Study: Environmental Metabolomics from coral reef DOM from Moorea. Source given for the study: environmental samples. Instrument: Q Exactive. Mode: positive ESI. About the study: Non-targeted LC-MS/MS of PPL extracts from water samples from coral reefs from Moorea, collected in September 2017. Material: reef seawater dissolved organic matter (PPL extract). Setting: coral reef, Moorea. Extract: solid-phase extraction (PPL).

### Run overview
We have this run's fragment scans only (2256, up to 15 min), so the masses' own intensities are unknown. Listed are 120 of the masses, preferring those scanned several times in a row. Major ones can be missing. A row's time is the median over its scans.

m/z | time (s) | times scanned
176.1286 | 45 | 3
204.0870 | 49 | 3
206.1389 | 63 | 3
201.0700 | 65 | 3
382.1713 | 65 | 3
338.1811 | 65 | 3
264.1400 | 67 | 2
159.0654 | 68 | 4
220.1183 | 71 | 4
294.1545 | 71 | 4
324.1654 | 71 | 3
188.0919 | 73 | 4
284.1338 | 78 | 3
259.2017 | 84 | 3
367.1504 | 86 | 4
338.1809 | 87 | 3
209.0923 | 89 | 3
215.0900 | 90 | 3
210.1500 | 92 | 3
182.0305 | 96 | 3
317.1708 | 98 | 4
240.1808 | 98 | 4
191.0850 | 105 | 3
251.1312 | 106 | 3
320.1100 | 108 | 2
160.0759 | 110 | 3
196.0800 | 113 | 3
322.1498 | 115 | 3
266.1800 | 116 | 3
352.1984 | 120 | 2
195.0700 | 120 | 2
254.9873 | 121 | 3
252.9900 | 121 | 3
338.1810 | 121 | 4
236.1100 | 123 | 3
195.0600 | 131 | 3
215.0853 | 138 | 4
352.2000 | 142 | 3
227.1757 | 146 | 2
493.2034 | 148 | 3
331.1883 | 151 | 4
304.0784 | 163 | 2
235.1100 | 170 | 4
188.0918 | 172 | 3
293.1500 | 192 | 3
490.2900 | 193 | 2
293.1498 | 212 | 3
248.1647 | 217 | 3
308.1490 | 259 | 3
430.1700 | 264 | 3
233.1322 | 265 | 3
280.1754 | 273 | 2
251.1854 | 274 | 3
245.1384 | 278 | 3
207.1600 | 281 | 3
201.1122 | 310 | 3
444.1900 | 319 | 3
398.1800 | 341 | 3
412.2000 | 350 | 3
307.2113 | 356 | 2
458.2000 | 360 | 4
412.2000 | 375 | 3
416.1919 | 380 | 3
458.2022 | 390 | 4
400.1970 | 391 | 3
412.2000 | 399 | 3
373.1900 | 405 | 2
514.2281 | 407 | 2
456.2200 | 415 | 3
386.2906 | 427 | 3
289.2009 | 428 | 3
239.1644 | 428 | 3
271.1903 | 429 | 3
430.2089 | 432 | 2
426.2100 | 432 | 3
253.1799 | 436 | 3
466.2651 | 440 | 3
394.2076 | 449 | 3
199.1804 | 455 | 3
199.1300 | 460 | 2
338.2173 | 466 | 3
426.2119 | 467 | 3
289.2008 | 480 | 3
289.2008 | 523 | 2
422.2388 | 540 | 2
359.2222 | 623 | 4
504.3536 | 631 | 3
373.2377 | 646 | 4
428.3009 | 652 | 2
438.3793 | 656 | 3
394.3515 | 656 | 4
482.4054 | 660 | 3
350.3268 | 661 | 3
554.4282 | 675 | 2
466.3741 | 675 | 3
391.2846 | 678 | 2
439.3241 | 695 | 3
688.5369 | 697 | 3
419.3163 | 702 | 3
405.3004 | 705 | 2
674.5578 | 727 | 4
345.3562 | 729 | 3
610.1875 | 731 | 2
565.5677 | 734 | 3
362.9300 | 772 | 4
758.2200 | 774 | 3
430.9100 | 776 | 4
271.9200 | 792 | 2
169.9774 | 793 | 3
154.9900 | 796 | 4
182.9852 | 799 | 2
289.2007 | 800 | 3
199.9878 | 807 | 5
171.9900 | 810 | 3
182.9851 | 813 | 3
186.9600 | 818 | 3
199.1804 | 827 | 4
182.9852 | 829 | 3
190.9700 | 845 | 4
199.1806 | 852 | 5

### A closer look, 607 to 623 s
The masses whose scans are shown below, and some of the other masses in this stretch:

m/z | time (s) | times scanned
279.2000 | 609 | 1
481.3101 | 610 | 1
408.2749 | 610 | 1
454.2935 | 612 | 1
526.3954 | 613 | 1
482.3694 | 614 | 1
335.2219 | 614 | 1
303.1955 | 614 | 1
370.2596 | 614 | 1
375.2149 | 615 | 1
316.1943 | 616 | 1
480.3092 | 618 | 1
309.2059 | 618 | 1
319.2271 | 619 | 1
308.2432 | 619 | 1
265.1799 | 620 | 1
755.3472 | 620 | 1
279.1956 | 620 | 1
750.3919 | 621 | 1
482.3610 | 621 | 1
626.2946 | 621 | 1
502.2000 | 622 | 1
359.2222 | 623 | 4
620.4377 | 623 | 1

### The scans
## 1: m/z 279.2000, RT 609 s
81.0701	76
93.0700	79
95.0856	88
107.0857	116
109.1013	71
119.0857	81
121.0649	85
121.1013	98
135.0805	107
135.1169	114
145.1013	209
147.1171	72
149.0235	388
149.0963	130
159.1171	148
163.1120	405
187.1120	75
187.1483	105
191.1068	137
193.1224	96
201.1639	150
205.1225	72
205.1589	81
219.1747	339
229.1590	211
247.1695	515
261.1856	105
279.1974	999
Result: Unassigned.

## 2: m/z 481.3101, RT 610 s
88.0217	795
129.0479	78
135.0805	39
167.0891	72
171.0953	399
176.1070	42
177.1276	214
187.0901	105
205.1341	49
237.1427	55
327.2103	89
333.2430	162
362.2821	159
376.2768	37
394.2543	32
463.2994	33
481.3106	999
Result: Candidate ion formulas, none certain: C26H45N2O4S+, score 0.63. The first would be C26H44N2O4S as [M+H]+. Under C26H45N2O4S+: fragments: 463.2994 C26H43N2O3S+, 333.2430 C21H33O3+, 327.2103 C17H31N2O2S+, 237.1427 C13H21N2S+, 205.1341 C12H17N2O+, 187.0901 C8H15N2OS+, 177.1276 C12H17O+, 176.1070 C11H14NO+, 171.0953 C8H15N2S+, 167.0891 C10H15S+, 135.0805 C9H11O+, 129.0479 C5H9N2S+, 88.0217 C3H6NS+.

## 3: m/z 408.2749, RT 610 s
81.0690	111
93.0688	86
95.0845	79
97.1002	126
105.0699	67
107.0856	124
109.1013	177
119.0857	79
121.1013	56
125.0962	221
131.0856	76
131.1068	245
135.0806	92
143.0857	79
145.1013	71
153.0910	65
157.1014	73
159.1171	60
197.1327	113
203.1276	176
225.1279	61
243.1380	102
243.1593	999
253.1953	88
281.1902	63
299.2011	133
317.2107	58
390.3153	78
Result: Likely formula C23H34O5 ([M+NH4]+, ion C23H38NO5+).
Peak formulas, by exact mass: 317.2107 C20H29O3+ | 299.2011 C20H27O2+ | 281.1902 C20H25O+ | 243.1593 C13H23O4+ | 203.1276 C10H19O4+ | 197.1327 C15H17+ | 159.1171 C12H15+ | 157.1014 C12H13+ | 153.0910 C9H13O2+ | 145.1013 C11H13+ | 143.0857 C11H11+ | 135.0806 C9H11O+ | 131.1068 C7H15O2+ | 131.0856 C10H11+ | 125.0962 C8H13O+ | 121.1013 C9H13+ | 119.0857 C9H11+ | 109.1013 C8H13+ | 107.0856 C8H11+ | 105.0699 C8H9+ | 81.0690 C6H9+

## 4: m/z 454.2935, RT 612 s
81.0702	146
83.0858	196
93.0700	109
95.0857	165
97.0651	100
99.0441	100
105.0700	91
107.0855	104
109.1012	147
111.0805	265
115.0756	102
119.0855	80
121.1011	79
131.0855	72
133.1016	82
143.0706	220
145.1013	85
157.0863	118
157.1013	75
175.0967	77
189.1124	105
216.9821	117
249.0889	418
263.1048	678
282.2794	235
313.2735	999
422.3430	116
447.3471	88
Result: LPE 16:0, C21H44NO7P, [M+H]+; lysophosphatidylethanolamine by its class-specific fragments.
Peak formulas, by exact mass: 313.2735 C19H37O3+ | 282.2794 C18H36NO+ | 249.0889 C10H18O5P+ | 189.1124 C9H17O4+ | 175.0967 C8H15O4+ | 157.1013 C12H13+ | 157.0863 C8H13O3+ | 145.1013 C11H13+ | 143.0706 C7H11O3+ | 133.1016 C10H13+ | 131.0855 C10H11+ | 121.1011 C9H13+ | 119.0855 C9H11+ | 115.0756 C6H11O2+ | 111.0805 C7H11O+ | 109.1012 C8H13+ | 107.0855 C8H11+ | 105.0700 C8H9+ | 99.0441 C5H7O2+ | 97.0651 C6H9O+ | 95.0857 C7H11+ | 93.0700 C7H9+ | 83.0858 C6H11+ | 81.0702 C6H9+

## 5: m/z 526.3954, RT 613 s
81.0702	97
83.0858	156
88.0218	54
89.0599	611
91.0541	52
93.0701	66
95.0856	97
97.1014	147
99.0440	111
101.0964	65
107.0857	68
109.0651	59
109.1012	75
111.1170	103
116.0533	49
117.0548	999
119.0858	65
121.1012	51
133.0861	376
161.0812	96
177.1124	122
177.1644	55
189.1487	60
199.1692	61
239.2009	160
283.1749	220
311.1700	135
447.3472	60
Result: Likely formula C26H52O9 ([M+NH4]+, ion C26H56NO9+).
Peak formulas, by exact mass: 311.1700 C13H27O8+ | 283.1749 C12H27O7+ | 239.2009 C15H27O2+ | 199.1692 C12H23O2+ | 189.1487 C10H21O3+ | 177.1644 C13H21+ | 177.1124 C8H17O4+ | 161.0812 C7H13O4+ | 133.0861 C6H13O3+ | 121.1012 C9H13+ | 119.0858 C9H11+ | 117.0548 C5H9O3+ | 111.1170 C8H15+ | 109.1012 C8H13+ | 109.0651 C7H9O+ | 107.0857 C8H11+ | 101.0964 C6H13O+ | 99.0440 C5H7O2+ | 97.1014 C7H13+ | 95.0856 C7H11+ | 93.0701 C7H9+ | 91.0541 C7H7+ | 89.0599 C4H9O2+ | 83.0858 C6H11+ | 81.0702 C6H9+

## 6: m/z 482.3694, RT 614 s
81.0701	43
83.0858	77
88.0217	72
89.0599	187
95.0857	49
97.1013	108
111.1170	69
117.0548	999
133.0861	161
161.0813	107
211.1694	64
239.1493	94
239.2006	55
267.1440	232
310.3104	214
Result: Likely formula C24H48O8 ([M+NH4]+, ion C24H52NO8+).
Peak formulas, by exact mass: 267.1440 C11H23O7+ | 239.2006 C15H27O2+ | 239.1493 C10H23O6+ | 211.1694 C13H23O2+ | 161.0813 C7H13O4+ | 133.0861 C6H13O3+ | 117.0548 C5H9O3+ | 111.1170 C8H15+ | 97.1013 C7H13+ | 95.0857 C7H11+ | 89.0599 C4H9O2+ | 83.0858 C6H11+ | 81.0701 C6H9+

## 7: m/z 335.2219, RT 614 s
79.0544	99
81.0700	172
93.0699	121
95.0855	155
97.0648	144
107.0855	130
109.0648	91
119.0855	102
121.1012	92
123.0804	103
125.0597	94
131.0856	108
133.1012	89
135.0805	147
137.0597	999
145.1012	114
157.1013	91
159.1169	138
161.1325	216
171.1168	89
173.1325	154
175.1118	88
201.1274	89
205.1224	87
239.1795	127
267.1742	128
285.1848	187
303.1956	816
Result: Ion formula C20H31O4+; adduct and structure open.
Peak formulas, by exact mass: 303.1956 C19H27O3+ | 285.1848 C19H25O2+ | 267.1742 C19H23O+ | 239.1795 C18H23+ | 205.1224 C13H17O2+ | 201.1274 C14H17O+ | 175.1118 C12H15O+ | 173.1325 C13H17+ | 171.1168 C13H15+ | 161.1325 C12H17+ | 159.1169 C12H15+ | 157.1013 C12H13+ | 145.1012 C11H13+ | 137.0597 C8H9O2+ | 135.0805 C9H11O+ | 133.1012 C10H13+ | 131.0856 C10H11+ | 125.0597 C7H9O2+ | 123.0804 C8H11O+ | 121.1012 C9H13+ | 119.0855 C9H11+ | 109.0648 C7H9O+ | 107.0855 C8H11+ | 97.0648 C6H9O+ | 95.0855 C7H11+ | 93.0699 C7H9+ | 81.0700 C6H9+ | 79.0544 C6H7+

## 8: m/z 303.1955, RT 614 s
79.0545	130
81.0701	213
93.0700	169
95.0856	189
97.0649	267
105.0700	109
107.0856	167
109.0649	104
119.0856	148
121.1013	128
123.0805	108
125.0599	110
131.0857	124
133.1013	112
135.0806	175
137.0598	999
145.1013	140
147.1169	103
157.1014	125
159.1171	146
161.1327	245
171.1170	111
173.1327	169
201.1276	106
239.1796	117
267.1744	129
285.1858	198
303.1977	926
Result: Level 3: related to the [M+H]+ ion of nandrolone, CC12CCC3C4=C(CCC3C1CCC2O)CC(=O)CC4, with +CO (+27.9949 Da). Likely C19H26O3, observed as [M+H]+. Treat the relationship as a lead only.
Peak formulas, by exact mass: 303.1977 C19H27O3+ (precursor) | 285.1858 C19H25O2+ | 267.1744 C19H23O+ | 239.1796 C18H23+ | 201.1276 C14H17O+ | 171.1170 C13H15+ | 161.1327 C12H17+ | 159.1171 C12H15+ | 157.1014 C12H13+ | 147.1169 C11H15+ | 145.1013 C11H13+ | 137.0598 C8H9O2+ | 135.0806 C9H11O+ | 133.1013 C10H13+ | 131.0857 C10H11+ | 125.0599 C7H9O2+ | 123.0805 C8H11O+ | 121.1013 C9H13+ | 119.0856 C9H11+ | 109.0649 C7H9O+ | 107.0856 C8H11+ | 105.0700 C8H9+ | 97.0649 C6H9O+ | 95.0856 C7H11+ | 93.0700 C7H9+ | 81.0701 C6H9+ | 79.0545 C6H7+

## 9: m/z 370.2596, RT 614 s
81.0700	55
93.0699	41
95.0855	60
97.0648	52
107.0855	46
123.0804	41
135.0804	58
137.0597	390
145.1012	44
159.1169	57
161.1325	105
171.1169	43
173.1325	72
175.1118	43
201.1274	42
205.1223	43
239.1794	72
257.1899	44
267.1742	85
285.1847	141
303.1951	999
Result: Likely formula C20H32O5 ([M+NH4]+, ion C20H36NO5+).
Peak formulas, by exact mass: 303.1951 C19H27O3+ | 285.1847 C19H25O2+ | 267.1742 C19H23O+ | 257.1899 C18H25O+ | 239.1794 C18H23+ | 201.1274 C14H17O+ | 175.1118 C12H15O+ | 173.1325 C13H17+ | 171.1169 C13H15+ | 161.1325 C12H17+ | 159.1169 C12H15+ | 145.1012 C11H13+ | 137.0597 C8H9O2+ | 135.0804 C9H11O+ | 123.0804 C8H11O+ | 107.0855 C8H11+ | 97.0648 C6H9O+ | 95.0855 C7H11+ | 93.0699 C7H9+ | 81.0700 C6H9+

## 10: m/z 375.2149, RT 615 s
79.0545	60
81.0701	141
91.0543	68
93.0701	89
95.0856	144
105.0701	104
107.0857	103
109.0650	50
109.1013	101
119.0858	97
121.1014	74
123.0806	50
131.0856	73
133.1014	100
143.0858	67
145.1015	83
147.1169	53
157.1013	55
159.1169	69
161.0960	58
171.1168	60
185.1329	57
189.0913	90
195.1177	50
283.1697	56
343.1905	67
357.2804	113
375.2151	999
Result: Comes out with scan 9, and the two masses fit one molecule, C20H32O5, as [M+NH4]+ there and [M+Na]+ here. So this ion is probably C20H32NaO5+.
Peak formulas, by exact mass: 375.2151 C20H32NaO5+ (precursor) | 283.1697 C19H23O2+ | 195.1177 C15H15+ | 189.0913 C12H13O2+ | 185.1329 C14H17+ | 171.1168 C13H15+ | 161.0960 C11H13O+ | 159.1169 C12H15+ | 157.1013 C12H13+ | 147.1169 C11H15+ | 145.1015 C11H13+ | 143.0858 C11H11+ | 133.1014 C10H13+ | 131.0856 C10H11+ | 123.0806 C8H11O+ | 121.1014 C9H13+ | 119.0858 C9H11+ | 109.1013 C8H13+ | 109.0650 C7H9O+ | 107.0857 C8H11+ | 105.0701 C8H9+ | 95.0856 C7H11+ | 93.0701 C7H9+ | 91.0543 C7H7+ | 81.0701 C6H9+ | 79.0545 C6H7+

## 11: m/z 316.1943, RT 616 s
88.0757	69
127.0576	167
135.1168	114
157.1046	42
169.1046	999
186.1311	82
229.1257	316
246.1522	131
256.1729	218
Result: Likely formula C16H29NO3S ([M+H]+, ion C16H30NO3S+). Likely class: Carboxylic acids and derivatives.
Peak formulas, by exact mass: 256.1729 C14H26NOS+ | 246.1522 C12H24NO2S+ | 229.1257 C12H21O2S+ | 186.1311 C10H20NS+ | 169.1046 C10H17S+ | 157.1046 C9H17S+ | 135.1168 C10H15+ | 127.0576 C7H11S+ | 88.0757 C4H10NO+

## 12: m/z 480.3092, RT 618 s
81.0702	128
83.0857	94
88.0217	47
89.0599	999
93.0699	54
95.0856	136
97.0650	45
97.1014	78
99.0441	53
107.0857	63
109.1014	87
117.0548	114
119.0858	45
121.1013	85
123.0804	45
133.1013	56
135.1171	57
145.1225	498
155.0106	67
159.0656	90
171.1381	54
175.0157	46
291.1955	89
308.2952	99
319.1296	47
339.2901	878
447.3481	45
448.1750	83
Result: [M+H]+ of LPE 18:1, C23H46NO7P (rule-based lipid annotation). The chain is known only by its carbons and double bonds.
Peak formulas, by exact mass: 339.2901 C21H39O3+ | 308.2952 C20H38NO+ | 175.0157 C6H8O4P+ | 171.1381 C10H19O2+ | 159.0656 C7H11O4+ | 155.0106 C3H8O5P+ | 145.1225 C8H17O2+ | 135.1171 C10H15+ | 133.1013 C10H13+ | 123.0804 C8H11O+ | 121.1013 C9H13+ | 119.0858 C9H11+ | 117.0548 C5H9O3+ | 109.1014 C8H13+ | 107.0857 C8H11+ | 99.0441 C5H7O2+ | 97.1014 C7H13+ | 97.0650 C6H9O+ | 95.0856 C7H11+ | 93.0699 C7H9+ | 89.0599 C4H9O2+ | 83.0857 C6H11+ | 81.0702 C6H9+

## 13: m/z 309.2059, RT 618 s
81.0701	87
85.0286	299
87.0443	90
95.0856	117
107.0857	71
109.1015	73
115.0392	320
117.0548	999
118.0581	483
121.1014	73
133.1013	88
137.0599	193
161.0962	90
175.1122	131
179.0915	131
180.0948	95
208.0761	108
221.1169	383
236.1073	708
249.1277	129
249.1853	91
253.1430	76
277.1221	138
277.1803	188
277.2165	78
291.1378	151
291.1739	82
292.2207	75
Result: Likely formula C18H28O4 ([M+H]+, ion C18H29O4+). This scan alone may not settle the call.
Peak formulas, by exact mass: 277.1803 C17H25O3+ | 253.1430 C14H21O4+ | 249.1853 C16H25O2+ | 221.1169 C13H17O3+ | 175.1122 C12H15O+ | 161.0962 C11H13O+ | 137.0599 C8H9O2+ | 133.1013 C10H13+ | 121.1014 C9H13+ | 117.0548 C5H9O3+ | 115.0392 C5H7O3+ | 109.1015 C8H13+ | 107.0857 C8H11+ | 95.0856 C7H11+ | 87.0443 C4H7O2+ | 85.0286 C4H5O2+ | 81.0701 C6H9+

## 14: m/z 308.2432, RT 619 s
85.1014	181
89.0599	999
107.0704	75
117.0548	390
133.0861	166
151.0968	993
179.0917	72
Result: Likely formula C15H30O5 ([M+NH4]+, ion C15H34NO5+). Likely class: Carboxylic acids and derivatives.
Candidates for C15H30O5 [M+NH4]+, with the chance of each: methyl 2-[2-(2-octoxyethoxy)ethoxy]acetate, CCCCCCCCOCCOCCOCC(=O)OC, p=0.08 | CCCCCCCCOCCOCCOCCOC=O (in silico), p=0.05 | something else, p=0.87
Peak formulas, by exact mass: 179.0917 C7H15O5+ | 151.0968 C6H15O4+ | 133.0861 C6H13O3+ | 117.0548 C5H9O3+ | 107.0704 C4H11O3+ | 89.0599 C4H9O2+ | 85.1014 C6H13+

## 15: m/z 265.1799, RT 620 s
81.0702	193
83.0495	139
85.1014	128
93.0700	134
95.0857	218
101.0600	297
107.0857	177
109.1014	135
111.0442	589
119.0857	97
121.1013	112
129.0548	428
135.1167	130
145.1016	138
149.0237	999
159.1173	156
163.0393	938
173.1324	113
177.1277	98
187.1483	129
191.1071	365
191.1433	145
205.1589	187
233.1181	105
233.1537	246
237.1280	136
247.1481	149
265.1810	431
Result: Best ion formula, uncertain: C16H25O3+.
Peak formulas, by exact mass: 265.1810 C16H25O3+ (precursor) | 233.1537 C15H21O2+ | 205.1589 C14H21O+ | 191.1433 C13H19O+ | 191.1071 C12H15O2+ | 187.1483 C14H19+ | 177.1277 C12H17O+ | 173.1324 C13H17+ | 159.1173 C12H15+ | 145.1016 C11H13+ | 135.1167 C10H15+ | 129.0548 C6H9O3+ | 121.1013 C9H13+ | 119.0857 C9H11+ | 111.0442 C6H7O2+ | 109.1014 C8H13+ | 107.0857 C8H11+ | 101.0600 C5H9O2+ | 95.0857 C7H11+ | 93.0700 C7H9+ | 85.1014 C6H13+ | 83.0495 C5H7O+ | 81.0702 C6H9+

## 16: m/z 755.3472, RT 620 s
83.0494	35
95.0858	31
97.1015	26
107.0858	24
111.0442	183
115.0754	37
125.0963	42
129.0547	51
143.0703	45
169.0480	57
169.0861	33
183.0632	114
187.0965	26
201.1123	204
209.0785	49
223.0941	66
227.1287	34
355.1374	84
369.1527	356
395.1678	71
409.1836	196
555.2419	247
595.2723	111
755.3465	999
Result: Likely formula C35H56O16 ([M+Na]+, ion C35H56NaO16+).
Peak formulas, by exact mass: 755.3465 C35H56NaO16+ (precursor) | 595.2723 C28H44NaO12+ | 409.1836 C19H30NaO8+ | 395.1678 C18H28NaO8+ | 369.1527 C16H26NaO8+ | 355.1374 C15H24NaO8+ | 227.1287 C12H19O4+ | 223.0941 C10H16NaO4+ | 209.0785 C9H14NaO4+ | 201.1123 C10H17O4+ | 187.0965 C9H15O4+ | 183.0632 C7H12NaO4+ | 169.0861 C9H13O3+ | 169.0480 C6H10NaO4+ | 143.0703 C7H11O3+ | 129.0547 C6H9O3+ | 125.0963 C8H13O+ | 115.0754 C6H11O2+ | 111.0442 C6H7O2+ | 107.0858 C8H11+ | 97.1015 C7H13+ | 95.0858 C7H11+ | 83.0494 C5H7O+

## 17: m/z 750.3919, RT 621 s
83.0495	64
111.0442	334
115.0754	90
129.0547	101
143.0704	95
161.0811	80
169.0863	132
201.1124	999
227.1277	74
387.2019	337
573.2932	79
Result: Elutes with scan 16, and the two masses fit one molecule, C35H56O16, as [M+Na]+ there and [M+NH4]+ here. That would make the ion C35H60NO16+.
Peak formulas, by exact mass: 573.2932 C28H45O12+ | 387.2019 C19H31O8+ | 227.1277 C12H19O4+ | 201.1124 C10H17O4+ | 169.0863 C9H13O3+ | 161.0811 C7H13O4+ | 143.0704 C7H11O3+ | 129.0547 C6H9O3+ | 115.0754 C6H11O2+ | 111.0442 C6H7O2+ | 83.0495 C5H7O+

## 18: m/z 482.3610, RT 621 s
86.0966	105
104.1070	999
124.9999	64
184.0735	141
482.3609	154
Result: Probably LPC O-16:0, C24H52NO6P, as [M+H]+.
Peak formulas, by exact mass: 482.3609 C24H53NO6P+ (precursor) | 184.0735 C5H15NO4P+ | 124.9999 C2H6O4P+ | 104.1070 C5H14NO+ | 86.0966 C5H12N+

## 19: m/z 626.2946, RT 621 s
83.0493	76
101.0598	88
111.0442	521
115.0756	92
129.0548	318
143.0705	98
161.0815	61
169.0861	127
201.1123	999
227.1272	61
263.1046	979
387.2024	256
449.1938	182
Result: Best ion formula, uncertain: C28H49ClNO12+.
Peak formulas, by exact mass: 449.1938 C21H34ClO8+ | 387.2024 C19H31O8+ | 263.1046 C12H20ClO4+ | 227.1272 C12H19O4+ | 201.1123 C10H17O4+ | 169.0861 C9H13O3+ | 161.0815 C7H13O4+ | 143.0705 C7H11O3+ | 129.0548 C6H9O3+ | 115.0756 C6H11O2+ | 111.0442 C6H7O2+ | 101.0598 C5H9O2+ | 83.0493 C5H7O+

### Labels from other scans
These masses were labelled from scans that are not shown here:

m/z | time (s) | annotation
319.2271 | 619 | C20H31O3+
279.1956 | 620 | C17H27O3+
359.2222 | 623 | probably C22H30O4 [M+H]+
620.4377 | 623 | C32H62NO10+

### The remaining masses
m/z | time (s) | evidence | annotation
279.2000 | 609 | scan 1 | unassigned
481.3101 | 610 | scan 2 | unassigned
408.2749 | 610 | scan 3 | probably C23H34O5 [M+NH4]+
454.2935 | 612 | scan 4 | LPE 16:0, C21H44NO7P [M+H]+
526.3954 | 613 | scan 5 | probably C26H52O9 [M+NH4]+
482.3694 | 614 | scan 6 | probably C24H48O8 [M+NH4]+
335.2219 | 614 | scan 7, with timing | probably [M+H-H2O]+ of the molecule that gives 370.2596 (C20H32O5)
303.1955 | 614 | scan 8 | probably C19H26O3 [M+H]+
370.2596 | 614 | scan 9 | probably C20H32O5 [M+NH4]+
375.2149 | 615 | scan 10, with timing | probably [M+Na]+ of the molecule that gives 370.2596 (C20H32O5)
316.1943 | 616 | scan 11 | probably C16H29NO3S [M+H]+
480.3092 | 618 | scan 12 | LPE 18:1, C23H46NO7P [M+H]+
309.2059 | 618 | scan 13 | probably C18H28O4 [M+H]+
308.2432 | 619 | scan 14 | probably C15H30O5 [M+NH4]+
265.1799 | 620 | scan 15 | tentatively C16H25O3+
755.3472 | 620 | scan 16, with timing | probably [M+Na]+ of the molecule that gives 750.3919 (C35H56O16)
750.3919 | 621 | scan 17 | probably C35H56O16 [M+NH4]+
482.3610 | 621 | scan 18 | likely LPC O-16:0, C24H52NO6P [M+H]+
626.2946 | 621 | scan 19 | tentatively C28H49ClNO12+
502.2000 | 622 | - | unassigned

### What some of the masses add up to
- At 614 s, 3 masses probably come from one molecule, C20H32O5: 370.2596 [M+NH4]+, 375.2149 [M+Na]+ and 335.2219 [M+H-H2O]+.
- At 621 s, 2 masses probably come from one molecule, C35H56O16: 750.3919 [M+NH4]+ and 755.3472 [M+Na]+.